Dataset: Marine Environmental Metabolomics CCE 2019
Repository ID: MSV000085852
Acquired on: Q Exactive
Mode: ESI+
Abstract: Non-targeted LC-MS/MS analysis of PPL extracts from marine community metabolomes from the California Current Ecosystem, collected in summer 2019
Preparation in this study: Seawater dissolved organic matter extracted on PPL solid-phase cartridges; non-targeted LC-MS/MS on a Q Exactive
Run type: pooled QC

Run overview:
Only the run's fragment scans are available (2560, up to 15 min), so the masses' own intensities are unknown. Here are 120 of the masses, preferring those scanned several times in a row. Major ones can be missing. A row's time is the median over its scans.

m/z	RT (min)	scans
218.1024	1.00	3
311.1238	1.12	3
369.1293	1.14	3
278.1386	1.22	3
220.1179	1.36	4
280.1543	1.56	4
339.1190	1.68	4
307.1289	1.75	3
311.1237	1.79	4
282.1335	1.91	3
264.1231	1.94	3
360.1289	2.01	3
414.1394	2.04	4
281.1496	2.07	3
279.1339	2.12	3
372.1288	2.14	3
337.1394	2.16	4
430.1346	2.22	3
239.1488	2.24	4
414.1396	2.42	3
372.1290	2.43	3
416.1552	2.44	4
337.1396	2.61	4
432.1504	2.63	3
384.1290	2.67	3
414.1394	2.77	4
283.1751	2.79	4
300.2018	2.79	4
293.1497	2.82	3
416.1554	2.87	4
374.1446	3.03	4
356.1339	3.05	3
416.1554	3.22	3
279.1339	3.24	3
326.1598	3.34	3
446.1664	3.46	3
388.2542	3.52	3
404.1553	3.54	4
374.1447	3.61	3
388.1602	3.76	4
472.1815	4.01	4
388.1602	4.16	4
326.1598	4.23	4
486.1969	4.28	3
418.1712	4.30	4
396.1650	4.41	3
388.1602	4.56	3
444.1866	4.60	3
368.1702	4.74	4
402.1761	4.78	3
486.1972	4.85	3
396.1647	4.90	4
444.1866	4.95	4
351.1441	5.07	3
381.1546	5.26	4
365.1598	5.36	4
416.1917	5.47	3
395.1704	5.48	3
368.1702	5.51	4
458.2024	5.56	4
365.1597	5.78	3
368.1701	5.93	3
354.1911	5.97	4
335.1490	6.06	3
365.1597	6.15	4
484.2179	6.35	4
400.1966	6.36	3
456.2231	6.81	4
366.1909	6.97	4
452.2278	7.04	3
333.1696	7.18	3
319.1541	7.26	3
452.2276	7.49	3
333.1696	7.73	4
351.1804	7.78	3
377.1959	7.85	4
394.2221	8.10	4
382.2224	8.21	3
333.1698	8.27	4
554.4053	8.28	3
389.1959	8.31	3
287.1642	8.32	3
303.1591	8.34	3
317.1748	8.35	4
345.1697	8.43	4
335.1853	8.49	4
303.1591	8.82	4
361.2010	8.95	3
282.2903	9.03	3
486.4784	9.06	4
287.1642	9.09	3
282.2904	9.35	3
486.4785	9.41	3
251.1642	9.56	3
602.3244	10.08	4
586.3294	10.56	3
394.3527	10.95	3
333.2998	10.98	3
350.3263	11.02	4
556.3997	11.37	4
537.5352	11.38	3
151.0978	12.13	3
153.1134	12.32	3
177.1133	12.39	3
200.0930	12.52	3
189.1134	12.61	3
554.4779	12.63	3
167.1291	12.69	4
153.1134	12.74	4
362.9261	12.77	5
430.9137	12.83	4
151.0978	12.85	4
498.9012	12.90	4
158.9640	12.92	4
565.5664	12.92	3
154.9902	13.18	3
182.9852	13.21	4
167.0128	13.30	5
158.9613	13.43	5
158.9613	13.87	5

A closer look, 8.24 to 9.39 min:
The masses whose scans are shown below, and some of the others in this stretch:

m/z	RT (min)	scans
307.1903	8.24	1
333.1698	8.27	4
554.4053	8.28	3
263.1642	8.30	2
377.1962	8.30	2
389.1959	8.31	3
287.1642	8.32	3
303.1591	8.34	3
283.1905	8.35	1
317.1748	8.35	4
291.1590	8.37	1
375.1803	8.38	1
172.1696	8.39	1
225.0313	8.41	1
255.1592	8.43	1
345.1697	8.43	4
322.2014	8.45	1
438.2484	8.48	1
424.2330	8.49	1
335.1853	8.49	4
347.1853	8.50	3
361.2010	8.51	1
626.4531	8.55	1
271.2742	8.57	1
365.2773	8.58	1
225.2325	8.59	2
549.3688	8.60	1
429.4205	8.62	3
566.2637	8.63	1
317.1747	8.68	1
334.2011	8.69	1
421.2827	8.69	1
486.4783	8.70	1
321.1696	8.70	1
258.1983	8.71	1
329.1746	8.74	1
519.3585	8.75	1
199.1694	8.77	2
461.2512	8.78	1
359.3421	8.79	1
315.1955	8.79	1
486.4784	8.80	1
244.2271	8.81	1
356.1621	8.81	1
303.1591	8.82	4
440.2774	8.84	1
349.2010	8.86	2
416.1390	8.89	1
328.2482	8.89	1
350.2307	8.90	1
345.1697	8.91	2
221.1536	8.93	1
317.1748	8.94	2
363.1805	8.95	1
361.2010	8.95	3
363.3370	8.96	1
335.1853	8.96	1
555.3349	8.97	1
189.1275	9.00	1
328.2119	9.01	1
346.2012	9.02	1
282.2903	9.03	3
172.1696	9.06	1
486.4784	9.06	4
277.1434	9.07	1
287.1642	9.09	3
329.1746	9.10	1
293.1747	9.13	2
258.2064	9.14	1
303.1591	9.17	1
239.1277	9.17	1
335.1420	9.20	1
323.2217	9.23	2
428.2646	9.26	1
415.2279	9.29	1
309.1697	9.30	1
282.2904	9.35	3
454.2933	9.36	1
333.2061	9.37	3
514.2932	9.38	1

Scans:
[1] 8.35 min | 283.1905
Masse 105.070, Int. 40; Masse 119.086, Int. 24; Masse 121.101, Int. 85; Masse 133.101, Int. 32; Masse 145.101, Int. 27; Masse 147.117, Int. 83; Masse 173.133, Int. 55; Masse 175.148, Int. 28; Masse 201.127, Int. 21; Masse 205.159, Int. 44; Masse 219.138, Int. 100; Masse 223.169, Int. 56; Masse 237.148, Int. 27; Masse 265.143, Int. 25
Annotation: C16H27O4+; most likely C16H26O4 as [M+H]+. No structure assigned. Estimated probability 0.81.
Peak assignments:
105.070 C8H9+
119.086 C9H11+
121.101 C9H13+
147.117 C11H15+
173.133 C13H17+
175.148 C13H19+
201.127 C14H17O+
205.159 C14H21O+ loss of C2H6O3
219.138 C14H19O2+
223.169 C14H23O2+ loss of C2H4O2

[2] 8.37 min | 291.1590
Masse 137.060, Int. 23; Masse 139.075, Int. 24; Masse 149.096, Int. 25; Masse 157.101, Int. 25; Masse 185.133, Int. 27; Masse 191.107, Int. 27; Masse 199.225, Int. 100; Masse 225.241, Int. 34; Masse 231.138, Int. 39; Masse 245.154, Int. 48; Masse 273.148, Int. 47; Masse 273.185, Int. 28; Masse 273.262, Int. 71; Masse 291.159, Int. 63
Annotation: C17H23O4+; most likely C17H22O4 as [M+H]+. No structure assigned. Estimated probability 0.83.
Peak assignments:
137.060 C8H9O2+
139.075 C8H11O2+
149.096 C10H13O+
157.101 C12H13+
185.133 C14H17+
191.107 C12H15O2+
231.138 C15H19O2+ loss of C2H4O2
245.154 C16H21O2+ loss of CH2O2
291.159 precursor

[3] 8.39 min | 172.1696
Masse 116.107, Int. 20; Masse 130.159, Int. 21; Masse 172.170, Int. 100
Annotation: C10H22NO+; most likely C10H21NO as [M+H]+. No structure assigned. Estimated probability 0.99. Class: Carboxylic acids and derivatives.
Peak assignments:
116.107 C6H14NO+ loss of C4H8
130.159 C8H20N+ loss of C2H2O
172.170 precursor
Possible structures for C10H21NO [M+H]+ (probability):
N,N-Dibutylacetamide, CCCCN(CCCC)C(C)=O, p=0.39
something else, p=0.61

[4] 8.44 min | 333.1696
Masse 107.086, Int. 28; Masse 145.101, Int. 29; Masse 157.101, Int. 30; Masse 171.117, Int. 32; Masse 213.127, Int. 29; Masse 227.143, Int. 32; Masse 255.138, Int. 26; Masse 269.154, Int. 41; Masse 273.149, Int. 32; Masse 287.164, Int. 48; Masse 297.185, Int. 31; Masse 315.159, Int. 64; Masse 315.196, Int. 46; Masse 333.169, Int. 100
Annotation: Ion formula C19H25O5+; adduct and structure open. Estimated probability 1.00.
Peak assignments:
107.086 C8H11+
157.101 C12H13+
171.117 C13H15+
213.127 C15H17O+
255.138 C17H19O2+ loss of C2H6O3
269.154 C18H21O2+ loss of CH2O2 + H2O
273.149 C17H21O3+ loss of C2H4O2
287.164 C18H23O3+ loss of CH2O2
333.169 precursor

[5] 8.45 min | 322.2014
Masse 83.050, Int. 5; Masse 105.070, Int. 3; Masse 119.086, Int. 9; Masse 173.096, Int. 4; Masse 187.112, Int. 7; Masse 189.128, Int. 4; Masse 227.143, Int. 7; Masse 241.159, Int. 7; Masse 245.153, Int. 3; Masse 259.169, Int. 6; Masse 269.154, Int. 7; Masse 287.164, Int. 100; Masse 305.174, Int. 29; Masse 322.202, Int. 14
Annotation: C18H28NO4+; most likely C18H24O4 as [M+NH4]+. No structure assigned.

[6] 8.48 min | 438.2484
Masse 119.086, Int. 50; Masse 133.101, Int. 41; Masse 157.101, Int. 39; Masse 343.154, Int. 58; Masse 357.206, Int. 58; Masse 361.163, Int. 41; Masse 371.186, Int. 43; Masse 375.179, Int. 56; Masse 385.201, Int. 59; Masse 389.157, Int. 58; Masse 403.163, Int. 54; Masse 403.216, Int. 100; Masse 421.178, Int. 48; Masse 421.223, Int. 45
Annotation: C23H36NO7+; most likely C23H32O7 as [M+NH4]+. No structure assigned. Estimated probability 0.94.
Peak assignments:
119.086 C9H11+
157.101 C12H13+
371.186 C22H27O5+
385.201 C23H29O5+ loss of 2 H2O + NH3
421.223 C23H33O7+ loss of NH3

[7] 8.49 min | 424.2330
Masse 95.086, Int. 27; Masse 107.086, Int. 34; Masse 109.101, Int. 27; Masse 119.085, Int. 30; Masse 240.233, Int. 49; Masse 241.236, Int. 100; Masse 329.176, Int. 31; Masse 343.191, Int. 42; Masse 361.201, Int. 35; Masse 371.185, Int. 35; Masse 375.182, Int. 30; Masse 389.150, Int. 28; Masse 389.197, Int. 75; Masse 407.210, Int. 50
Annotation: Ion formula C22H34NO7+; adduct and structure open. Estimated probability 0.98.
Peak assignments:
95.086 C7H11+
107.086 C8H11+
109.101 C8H13+
119.085 C9H11+
240.233 C15H30NO+
329.176 C20H25O4+
343.191 C21H27O4+
375.182 C21H27O6+
389.197 C22H29O6+ loss of H2O + NH3

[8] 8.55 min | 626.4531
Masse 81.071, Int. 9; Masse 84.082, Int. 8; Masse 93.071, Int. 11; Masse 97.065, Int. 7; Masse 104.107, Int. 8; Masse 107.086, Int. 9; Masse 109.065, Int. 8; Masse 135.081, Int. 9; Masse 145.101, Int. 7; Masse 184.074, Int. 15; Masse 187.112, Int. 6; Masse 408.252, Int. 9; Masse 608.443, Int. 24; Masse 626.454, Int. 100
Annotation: Candidate ion formulas, none certain: C37H60N3O5+, score 0.82. Assuming C37H60N3O5+: assigned product ions: 608.443 C37H58N3O4+, 408.252 C21H34N3O5+, 187.112 C13H15O+, 135.081 C9H11O+, 109.065 C7H9O+, 107.086 C8H11+, 104.107 C5H14NO+, 97.065 C6H9O+, 93.071 C7H9+, 84.082 C5H10N+, 81.071 C6H9+. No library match.

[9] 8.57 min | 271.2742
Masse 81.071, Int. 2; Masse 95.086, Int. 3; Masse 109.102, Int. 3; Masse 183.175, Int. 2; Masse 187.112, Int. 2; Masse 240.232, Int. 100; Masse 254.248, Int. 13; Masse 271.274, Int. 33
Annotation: [M+H]+ of C16H34N2O; a weak lead is N-[3-(methylamino)propyl]dodecanamide, CCCCCCCCCCCC(=O)NCCCNC or something close to it. Estimated probability 0.66.
Peak assignments:
240.232 C15H30NO+ loss of CH5N
254.248 C16H32NO+ loss of NH3
271.274 precursor

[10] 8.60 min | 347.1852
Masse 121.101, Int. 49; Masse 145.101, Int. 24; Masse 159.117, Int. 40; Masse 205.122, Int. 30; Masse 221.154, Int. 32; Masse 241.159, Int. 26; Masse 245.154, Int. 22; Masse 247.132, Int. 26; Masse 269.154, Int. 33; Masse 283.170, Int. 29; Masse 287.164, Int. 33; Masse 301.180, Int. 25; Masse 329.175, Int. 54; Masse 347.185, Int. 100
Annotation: Ion formula C20H27O5+; adduct and structure open. Estimated probability 1.00.
Peak assignments:
121.101 C9H13+
159.117 C12H15+
221.154 C14H21O2+
241.159 C17H21O+
245.154 C16H21O2+
269.154 C18H21O2+ loss of C2H6O3
283.170 C19H23O2+ loss of CH2O2 + H2O
287.164 C18H23O3+ loss of C2H4O2
301.180 C19H25O3+ loss of CH2O2
347.185 precursor

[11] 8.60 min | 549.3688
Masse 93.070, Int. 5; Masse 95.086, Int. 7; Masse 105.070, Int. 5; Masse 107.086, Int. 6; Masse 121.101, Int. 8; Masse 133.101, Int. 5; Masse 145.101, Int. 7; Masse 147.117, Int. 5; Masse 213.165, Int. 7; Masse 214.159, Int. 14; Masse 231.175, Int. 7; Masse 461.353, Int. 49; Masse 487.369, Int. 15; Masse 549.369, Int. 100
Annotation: Candidate ion formulas, none certain: C34H49N2O4+, score 0.86. Assuming C34H49N2O4+: assigned product ions: 487.369 C33H47N2O+, 461.353 C31H45N2O+, 231.175 C16H23O+, 214.159 C15H20N+, 213.165 C16H21+, 147.117 C11H15+, 121.101 C9H13+, 107.086 C8H11+, 105.070 C8H9+, 95.086 C7H11+, 93.070 C7H9+. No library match.

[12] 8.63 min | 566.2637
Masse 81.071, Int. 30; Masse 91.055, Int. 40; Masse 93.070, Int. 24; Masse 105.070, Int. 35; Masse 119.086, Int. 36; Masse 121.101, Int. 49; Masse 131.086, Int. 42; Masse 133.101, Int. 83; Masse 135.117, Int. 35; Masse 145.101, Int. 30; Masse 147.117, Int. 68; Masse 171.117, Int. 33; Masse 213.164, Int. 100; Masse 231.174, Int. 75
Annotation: A weak lead: SQMG 16:4, C25H40O11S, [M+NH4]+. Estimated probability 0.56.
Peak assignments:
81.071 C6H9+
91.055 C7H7+
93.070 C7H9+
105.070 C8H9+
119.086 C9H11+
121.101 C9H13+
131.086 C10H11+
135.117 C10H15+
147.117 C11H15+
171.117 C13H15+
213.164 C16H21+
231.174 C16H23O+

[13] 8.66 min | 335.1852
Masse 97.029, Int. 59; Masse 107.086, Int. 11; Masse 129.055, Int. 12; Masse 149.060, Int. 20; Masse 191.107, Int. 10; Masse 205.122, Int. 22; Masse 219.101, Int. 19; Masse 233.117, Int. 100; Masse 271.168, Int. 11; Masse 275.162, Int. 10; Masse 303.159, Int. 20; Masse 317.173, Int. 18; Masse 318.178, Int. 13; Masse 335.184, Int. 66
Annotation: Candidate ion formulas, none certain: C19H27O5+, score 0.91. Assuming C19H27O5+: fragment formulas: 233.117 C14H17O3+, 219.101 C13H15O3+, 205.122 C13H17O2+, 191.107 C12H15O2+, 149.060 C9H9O2+, 129.055 C6H9O3+, 107.086 C8H11+, 97.029 C5H5O2+. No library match.

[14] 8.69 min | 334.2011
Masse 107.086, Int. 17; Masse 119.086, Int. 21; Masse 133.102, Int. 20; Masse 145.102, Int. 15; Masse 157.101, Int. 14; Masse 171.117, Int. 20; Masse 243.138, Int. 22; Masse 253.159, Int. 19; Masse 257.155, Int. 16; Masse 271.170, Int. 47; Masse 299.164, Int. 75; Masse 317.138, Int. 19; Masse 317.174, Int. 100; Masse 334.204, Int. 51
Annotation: C19H28NO4+; most likely C19H24O4 as [M+NH4]+. No structure assigned. Estimated probability 0.95.
Peak assignments:
107.086 C8H11+
119.086 C9H11+
157.101 C12H13+
171.117 C13H15+
243.138 C16H19O2+ loss of C3H9NO2
253.159 C18H21O+
257.155 C17H21O2+ loss of C2H7NO2
271.170 C18H23O2+ loss of CH5NO2
334.204 precursor

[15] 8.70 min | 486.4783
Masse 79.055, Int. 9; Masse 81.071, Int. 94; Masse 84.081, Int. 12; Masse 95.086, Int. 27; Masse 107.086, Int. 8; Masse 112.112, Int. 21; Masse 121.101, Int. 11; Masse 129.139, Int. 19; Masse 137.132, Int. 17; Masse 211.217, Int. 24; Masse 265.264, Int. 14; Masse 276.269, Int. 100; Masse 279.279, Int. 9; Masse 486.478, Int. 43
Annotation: C32H60N3+; most likely C32H59N3 as [M+H]+. No structure assigned. Estimated probability 0.77.
Peak assignments:
79.055 C6H7+
81.071 C6H9+
84.081 C5H10N+
95.086 C7H11+
107.086 C8H11+
112.112 C7H14N+
121.101 C9H13+
129.139 C7H17N2+
137.132 C10H17+
211.217 C13H27N2+
265.264 C17H33N2+
279.279 C18H35N2+
486.478 precursor
Possible structures for C32H59N3 [M+H]+ (probability):
CC(C)=CCCC(C)=CCCC(C)=CCNCCCCNCCCNCC=C(C)CCC=C(C)C (in silico), p=0.07
CC(C)=CCCC(C)=CCCC(C)=CCNCCCCN(CC=C(C)CCC=C(C)C)CCCN (in silico), p=0.03
something else, p=0.90

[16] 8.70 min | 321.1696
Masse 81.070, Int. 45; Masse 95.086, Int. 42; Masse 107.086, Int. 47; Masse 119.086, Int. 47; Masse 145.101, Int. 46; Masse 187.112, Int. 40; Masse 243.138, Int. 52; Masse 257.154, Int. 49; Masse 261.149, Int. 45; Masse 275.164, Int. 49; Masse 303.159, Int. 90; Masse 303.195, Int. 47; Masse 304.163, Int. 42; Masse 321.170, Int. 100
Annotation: C18H25O5+; most likely C18H24O5 as [M+H]+. No structure assigned. Estimated probability 0.89.
Peak assignments:
81.070 C6H9+
95.086 C7H11+
107.086 C8H11+
119.086 C9H11+
187.112 C13H15O+
243.138 C16H19O2+ loss of C2H6O3
257.154 C17H21O2+ loss of CH2O2 + H2O
261.149 C16H21O3+ loss of C2H4O2
275.164 C17H23O3+ loss of CH2O2
303.159 C18H23O4+ loss of H2O
321.170 precursor

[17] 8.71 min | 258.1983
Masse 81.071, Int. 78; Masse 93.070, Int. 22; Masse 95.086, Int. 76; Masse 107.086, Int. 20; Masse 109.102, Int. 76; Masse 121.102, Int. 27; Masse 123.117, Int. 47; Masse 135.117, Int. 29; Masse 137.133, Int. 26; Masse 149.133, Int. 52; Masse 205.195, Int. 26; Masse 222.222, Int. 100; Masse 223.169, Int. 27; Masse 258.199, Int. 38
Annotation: Neutral losses: HCl to 222.222. Small ions: 149.133 C11H17+, 137.133 C10H17+, 135.117 C10H15+, 123.117 C9H15+, 121.102 C9H13+, 109.102 C8H13+, 107.086 C8H11+, 95.086 C7H11+, 93.070 C7H9+, 81.071 C6H9+. No formula scored well. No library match.

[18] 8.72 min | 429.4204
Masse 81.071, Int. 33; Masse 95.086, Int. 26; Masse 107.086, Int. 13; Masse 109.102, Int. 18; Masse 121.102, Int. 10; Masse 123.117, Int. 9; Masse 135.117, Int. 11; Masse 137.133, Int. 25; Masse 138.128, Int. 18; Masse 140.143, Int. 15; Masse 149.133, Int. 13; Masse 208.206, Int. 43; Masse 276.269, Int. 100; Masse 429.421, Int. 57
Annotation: [M+H]+ of C29H52N2; a weak lead is CC(C)=CCNCCCCN(CC=C(C)C)CC1C(C)=CCC2C(C)(C)CCCC12C or something close to it. Estimated probability 0.51.
Peak assignments:
81.071 C6H9+
95.086 C7H11+
107.086 C8H11+
109.102 C8H13+
121.102 C9H13+
123.117 C9H15+
135.117 C10H15+
137.133 C10H17+
138.128 C9H16N+
140.143 C9H18N+
149.133 C11H17+
208.206 C14H26N+
276.269 C19H34N+
429.421 precursor
Possible structures for C29H52N2 [M+H]+ (probability):
CC(C)=CCNCCCCN(CC=C(C)C)CC1C(C)=CCC2C(C)(C)CCCC12C, p=0.19
CC(C)=CCCC(C)=CCCC(C)=CCNCCCCNCC=C(C)CCC=C(C)C (in silico), p=0.10
something else, p=0.71

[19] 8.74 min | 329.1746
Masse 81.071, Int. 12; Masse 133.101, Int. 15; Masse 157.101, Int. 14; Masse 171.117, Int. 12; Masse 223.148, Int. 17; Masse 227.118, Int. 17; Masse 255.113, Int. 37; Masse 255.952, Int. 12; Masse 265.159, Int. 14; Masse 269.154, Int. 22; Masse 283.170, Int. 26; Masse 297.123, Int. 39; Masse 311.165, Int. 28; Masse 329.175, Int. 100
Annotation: Ion formula C20H25O4+; adduct and structure open. Estimated probability 1.00.
Peak assignments:
81.071 C6H9+
157.101 C12H13+
171.117 C13H15+
265.159 C19H21O+ loss of CH2O2 + H2O
269.154 C18H21O2+ loss of C2H4O2
283.170 C19H23O2+ loss of CH2O2
311.165 C20H23O3+ loss of H2O
329.175 precursor

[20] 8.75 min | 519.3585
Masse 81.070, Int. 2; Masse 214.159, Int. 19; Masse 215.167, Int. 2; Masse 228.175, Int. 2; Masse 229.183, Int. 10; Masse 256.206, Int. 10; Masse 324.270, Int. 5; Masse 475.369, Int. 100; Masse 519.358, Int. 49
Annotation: C33H47N2O3+; most likely C33H46N2O3 as [M+H]+. No structure assigned. Estimated probability 0.72.
Peak assignments:
214.159 C15H20N+
324.270 C23H34N+
475.369 C32H47N2O+ loss of CO2
519.358 precursor

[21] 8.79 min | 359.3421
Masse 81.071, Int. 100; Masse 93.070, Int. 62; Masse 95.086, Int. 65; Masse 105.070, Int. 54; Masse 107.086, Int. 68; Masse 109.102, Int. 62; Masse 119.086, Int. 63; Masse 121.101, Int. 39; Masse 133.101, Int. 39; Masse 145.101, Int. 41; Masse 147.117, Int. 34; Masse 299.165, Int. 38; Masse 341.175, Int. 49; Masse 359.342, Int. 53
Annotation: C24H43N2+; most likely C24H42N2 as [M+H]+. No structure assigned. Estimated probability 0.76.
Peak assignments:
81.071 C6H9+
93.070 C7H9+
95.086 C7H11+
105.070 C8H9+
107.086 C8H11+
109.102 C8H13+
119.086 C9H11+
121.101 C9H13+
147.117 C11H15+
359.342 precursor

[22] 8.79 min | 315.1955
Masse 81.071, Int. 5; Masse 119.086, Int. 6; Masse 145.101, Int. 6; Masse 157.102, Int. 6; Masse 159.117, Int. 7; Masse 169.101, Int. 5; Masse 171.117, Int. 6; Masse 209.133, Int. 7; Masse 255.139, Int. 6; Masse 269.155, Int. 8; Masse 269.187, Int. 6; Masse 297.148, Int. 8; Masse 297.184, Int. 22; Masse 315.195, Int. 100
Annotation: Neutral losses: C2H6O to 269.155. Small ions: 169.101 C13H13+, 157.102 C12H13+, 119.086 C9H11+, 81.071 C6H9+. No formula scored well. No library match.

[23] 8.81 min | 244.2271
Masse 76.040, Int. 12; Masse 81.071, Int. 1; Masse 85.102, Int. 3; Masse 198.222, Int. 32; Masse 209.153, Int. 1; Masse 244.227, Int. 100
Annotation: [M+H]+ of C14H29NO2; a weak lead is 2-(dodecylamino)acetic acid, CCCCCCCCCCCCNCC(=O)O or something close to it. Estimated probability 0.63. Class: Carboxylic acids and derivatives.
Peak assignments:
76.040 C2H6NO2+
85.102 C6H13+
198.222 C13H28N+ loss of CH2O2
244.227 precursor

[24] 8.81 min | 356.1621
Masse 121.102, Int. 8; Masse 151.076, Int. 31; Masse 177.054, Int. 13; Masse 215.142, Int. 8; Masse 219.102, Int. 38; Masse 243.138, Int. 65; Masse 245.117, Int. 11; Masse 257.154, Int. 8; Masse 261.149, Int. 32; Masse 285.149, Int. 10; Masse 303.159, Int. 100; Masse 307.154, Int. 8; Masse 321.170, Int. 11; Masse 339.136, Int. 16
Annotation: Best ion formula, uncertain: C18H27ClNO4+. Estimated probability 0.76.
Peak assignments:
121.102 C9H13+
151.076 C9H11O2+
177.054 C10H9O3+
219.102 C13H15O3+
243.138 C16H19O2+
257.154 C17H21O2+
261.149 C16H21O3+ loss of C2H6ClNO
339.136 C18H24ClO4+ loss of NH3

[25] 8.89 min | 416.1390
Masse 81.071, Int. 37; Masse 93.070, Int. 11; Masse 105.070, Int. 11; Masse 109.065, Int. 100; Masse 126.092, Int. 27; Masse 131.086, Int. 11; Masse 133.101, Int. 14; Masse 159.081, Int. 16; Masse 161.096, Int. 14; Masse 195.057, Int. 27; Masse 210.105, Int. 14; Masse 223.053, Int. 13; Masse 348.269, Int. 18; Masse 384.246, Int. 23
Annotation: C20H28Cl2NO4+; most likely C20H27Cl2NO4 as [M+H]+. No structure assigned. A better scan would help confirm this. Estimated probability 0.76.
Peak assignments:
81.071 C6H9+
93.070 C7H9+
105.070 C8H9+
109.065 C7H9O+
126.092 C7H12NO+
131.086 C10H11+
159.081 C11H11O+
161.096 C11H13O+
195.057 C11H12ClO+
210.105 C12H17ClN+
223.053 C12H12ClO2+

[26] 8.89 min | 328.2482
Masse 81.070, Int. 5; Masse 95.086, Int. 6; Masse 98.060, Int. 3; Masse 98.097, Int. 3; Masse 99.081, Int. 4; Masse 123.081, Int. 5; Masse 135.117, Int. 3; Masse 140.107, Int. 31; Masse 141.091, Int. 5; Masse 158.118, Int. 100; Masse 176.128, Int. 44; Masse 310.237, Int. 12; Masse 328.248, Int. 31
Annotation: [M+H]+ of C18H33NO4; probably CC(C)CC1NC(=O)CCCCCCCC(C)OC(=O)CC1O or a near isomer. Estimated probability 0.77.
Peak assignments:
81.070 C6H9+
95.086 C7H11+
99.081 C6H11O+
123.081 C8H11O+
140.107 C8H14NO+
141.091 C8H13O2+
158.118 C8H16NO2+
176.128 C8H18NO3+
328.248 precursor
Possible structures for C18H33NO4 [M+H]+ (probability):
CC(C)CC1NC(=O)CCCCCCCC(C)OC(=O)CC1O, p=0.32
something else, p=0.68

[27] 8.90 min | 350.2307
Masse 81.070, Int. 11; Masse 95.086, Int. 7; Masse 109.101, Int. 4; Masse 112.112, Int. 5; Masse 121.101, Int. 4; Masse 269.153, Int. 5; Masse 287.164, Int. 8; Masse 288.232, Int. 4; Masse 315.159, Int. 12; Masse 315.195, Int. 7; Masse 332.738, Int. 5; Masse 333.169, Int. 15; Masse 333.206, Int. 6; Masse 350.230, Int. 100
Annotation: Appears at about the same time as scan 26, and together they fit one molecule, C18H33NO4, as [M+H]+ there and [M+Na]+ here. So this ion is probably C18H33NNaO4+.
Peak assignments:
81.070 C6H9+
95.086 C7H11+
109.101 C8H13+
112.112 C7H14N+
121.101 C9H13+
288.232 C17H31NNaO+ loss of CH2O3
333.206 C18H30NaO4+ loss of NH3
350.230 precursor

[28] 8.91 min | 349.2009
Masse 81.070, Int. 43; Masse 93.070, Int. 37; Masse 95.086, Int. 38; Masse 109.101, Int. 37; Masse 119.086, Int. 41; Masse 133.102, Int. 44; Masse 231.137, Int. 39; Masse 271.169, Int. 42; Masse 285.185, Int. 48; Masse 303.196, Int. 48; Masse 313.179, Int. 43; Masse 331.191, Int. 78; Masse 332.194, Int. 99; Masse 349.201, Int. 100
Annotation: C20H29O5+; most likely C20H28O5 as [M+H]+. No structure assigned. Estimated probability 0.93.
Peak assignments:
81.070 C6H9+
93.070 C7H9+
95.086 C7H11+
109.101 C8H13+
119.086 C9H11+
303.196 C19H27O3+ loss of CH2O2
331.191 C20H27O4+ loss of H2O
349.201 precursor

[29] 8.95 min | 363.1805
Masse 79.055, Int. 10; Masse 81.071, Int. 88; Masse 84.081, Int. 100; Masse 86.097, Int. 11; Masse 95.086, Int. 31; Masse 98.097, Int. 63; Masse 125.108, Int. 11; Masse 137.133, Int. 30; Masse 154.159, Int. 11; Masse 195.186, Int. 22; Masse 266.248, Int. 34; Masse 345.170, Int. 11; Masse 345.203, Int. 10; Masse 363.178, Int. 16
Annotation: Neutral losses: H2O to 345.170. Small ions: 154.159 C10H20N+, 137.133 C10H17+, 125.108 C7H13N2+, 98.097 C6H12N+, 95.086 C7H11+, 86.097 C5H12N+, 84.081 C5H10N+, 81.071 C6H9+, 79.055 C6H7+. No formula scored well. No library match.

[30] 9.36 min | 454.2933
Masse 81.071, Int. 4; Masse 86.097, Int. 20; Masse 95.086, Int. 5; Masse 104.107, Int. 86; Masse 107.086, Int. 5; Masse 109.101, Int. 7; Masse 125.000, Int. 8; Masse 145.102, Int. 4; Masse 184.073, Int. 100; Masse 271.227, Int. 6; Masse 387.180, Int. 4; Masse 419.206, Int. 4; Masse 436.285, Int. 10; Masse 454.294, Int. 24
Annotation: Fragments are those of a lysophosphatidylcholine. Mass fits LPC 13:0, C21H44NO7P, as [M+H]+.
Peak assignments:
86.097 C5H12N+
95.086 C7H11+
104.107 C5H14NO+
107.086 C8H11+
109.101 C8H13+
125.000 C2H6O4P+
184.073 C5H15NO4P+
271.227 C16H31O3+
436.285 C21H43NO6P+ loss of H2O
454.294 precursor

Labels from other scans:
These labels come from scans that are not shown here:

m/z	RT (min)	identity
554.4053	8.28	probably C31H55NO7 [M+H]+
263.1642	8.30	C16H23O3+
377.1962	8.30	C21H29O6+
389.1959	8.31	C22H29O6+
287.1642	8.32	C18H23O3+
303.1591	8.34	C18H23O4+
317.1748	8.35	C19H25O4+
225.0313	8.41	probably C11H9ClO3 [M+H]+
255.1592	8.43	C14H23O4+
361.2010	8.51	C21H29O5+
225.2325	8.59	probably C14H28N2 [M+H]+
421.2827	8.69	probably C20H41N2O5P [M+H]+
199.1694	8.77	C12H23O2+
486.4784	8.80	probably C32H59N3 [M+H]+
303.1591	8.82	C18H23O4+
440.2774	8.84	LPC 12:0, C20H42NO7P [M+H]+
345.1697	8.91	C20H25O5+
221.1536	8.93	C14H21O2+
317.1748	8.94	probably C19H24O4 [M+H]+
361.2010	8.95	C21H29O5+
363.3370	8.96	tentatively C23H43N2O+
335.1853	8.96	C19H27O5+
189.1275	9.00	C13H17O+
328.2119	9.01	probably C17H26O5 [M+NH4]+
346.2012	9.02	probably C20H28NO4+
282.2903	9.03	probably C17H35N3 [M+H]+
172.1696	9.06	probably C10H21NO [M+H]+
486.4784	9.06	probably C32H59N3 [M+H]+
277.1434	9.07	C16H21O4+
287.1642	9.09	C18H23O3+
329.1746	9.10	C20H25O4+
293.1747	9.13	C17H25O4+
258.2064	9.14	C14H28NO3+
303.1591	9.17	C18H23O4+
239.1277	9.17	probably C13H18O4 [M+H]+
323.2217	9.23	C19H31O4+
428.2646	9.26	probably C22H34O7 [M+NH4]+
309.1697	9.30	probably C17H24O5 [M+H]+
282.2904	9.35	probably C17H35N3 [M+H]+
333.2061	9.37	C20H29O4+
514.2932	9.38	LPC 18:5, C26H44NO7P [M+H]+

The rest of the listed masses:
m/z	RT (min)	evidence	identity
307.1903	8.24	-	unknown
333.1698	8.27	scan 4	C19H25O5+
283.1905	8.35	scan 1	probably C16H26O4 [M+H]+
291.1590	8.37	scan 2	probably C17H22O4 [M+H]+
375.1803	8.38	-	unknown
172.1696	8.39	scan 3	probably C10H21NO [M+H]+
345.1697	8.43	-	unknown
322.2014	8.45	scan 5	probably C18H24O4 [M+NH4]+
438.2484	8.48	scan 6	probably C23H32O7 [M+NH4]+
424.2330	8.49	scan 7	C22H34NO7+
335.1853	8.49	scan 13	unknown
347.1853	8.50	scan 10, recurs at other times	C20H27O5+ (perhaps background, or a peak's tail)
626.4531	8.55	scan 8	unknown
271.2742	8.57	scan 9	tentatively N-[3-(methylamino)propyl]dodecanamide or an isomer, C16H34N2O [M+H]+, usually a lab contaminant
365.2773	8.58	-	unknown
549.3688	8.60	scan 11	unknown
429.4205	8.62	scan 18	tentatively CC(C)=CCNCCCCN(CC=C(C)C)CC1C(C)=CCC2C(C)(C)CCCC12C or an isomer, C29H52N2 [M+H]+
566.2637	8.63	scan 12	tentatively SQMG 16:4, C25H40O11S [M+NH4]+
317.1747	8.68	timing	probably [M+H]+ of the molecule that gives 334.2011 (C19H24O4)
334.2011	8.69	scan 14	probably C19H24O4 [M+NH4]+
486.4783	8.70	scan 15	probably C32H59N3 [M+H]+
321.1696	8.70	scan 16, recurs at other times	probably C18H24O5 [M+H]+ (perhaps background, or a peak's tail)
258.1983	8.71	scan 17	unknown
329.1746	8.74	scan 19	C20H25O4+
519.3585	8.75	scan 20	probably C33H46N2O3 [M+H]+
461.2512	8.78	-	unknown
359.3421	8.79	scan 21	probably C24H42N2 [M+H]+
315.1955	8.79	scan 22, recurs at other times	unknown (perhaps background, or a peak's tail)
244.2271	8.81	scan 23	tentatively 2-(dodecylamino)acetic acid or an isomer, C14H29NO2 [M+H]+, usually a lab contaminant
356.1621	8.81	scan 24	tentatively C18H27ClNO4+
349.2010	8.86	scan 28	probably C20H28O5 [M+H]+
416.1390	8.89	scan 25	probably C20H27Cl2NO4 [M+H]+
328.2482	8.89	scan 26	likely CC(C)CC1NC(=O)CCCCCCCC(C)OC(=O)CC1O or an isomer, C18H33NO4 [M+H]+
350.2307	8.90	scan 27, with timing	probably [M+Na]+ of the molecule that gives 328.2482 (likely CC(C)CC1NC(=O)CCCCCCCC(C)OC(=O)CC1O or an isomer)
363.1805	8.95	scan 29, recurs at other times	unknown (perhaps background, or a peak's tail)
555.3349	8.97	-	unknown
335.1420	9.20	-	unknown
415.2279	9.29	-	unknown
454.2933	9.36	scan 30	LPC 13:0, C21H44NO7P [M+H]+

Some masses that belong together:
- At 8.69 min, 2 masses probably come from one molecule, C19H24O4: 334.2011 [M+NH4]+ and 317.1747 [M+H]+.
- At 8.89 min, 2 masses probably come from one molecule, likely CC(C)CC1NC(=O)CCCCCCCC(C)OC(=O)CC1O or an isomer (C18H33NO4): 328.2482 [M+H]+ and 350.2307 [M+Na]+.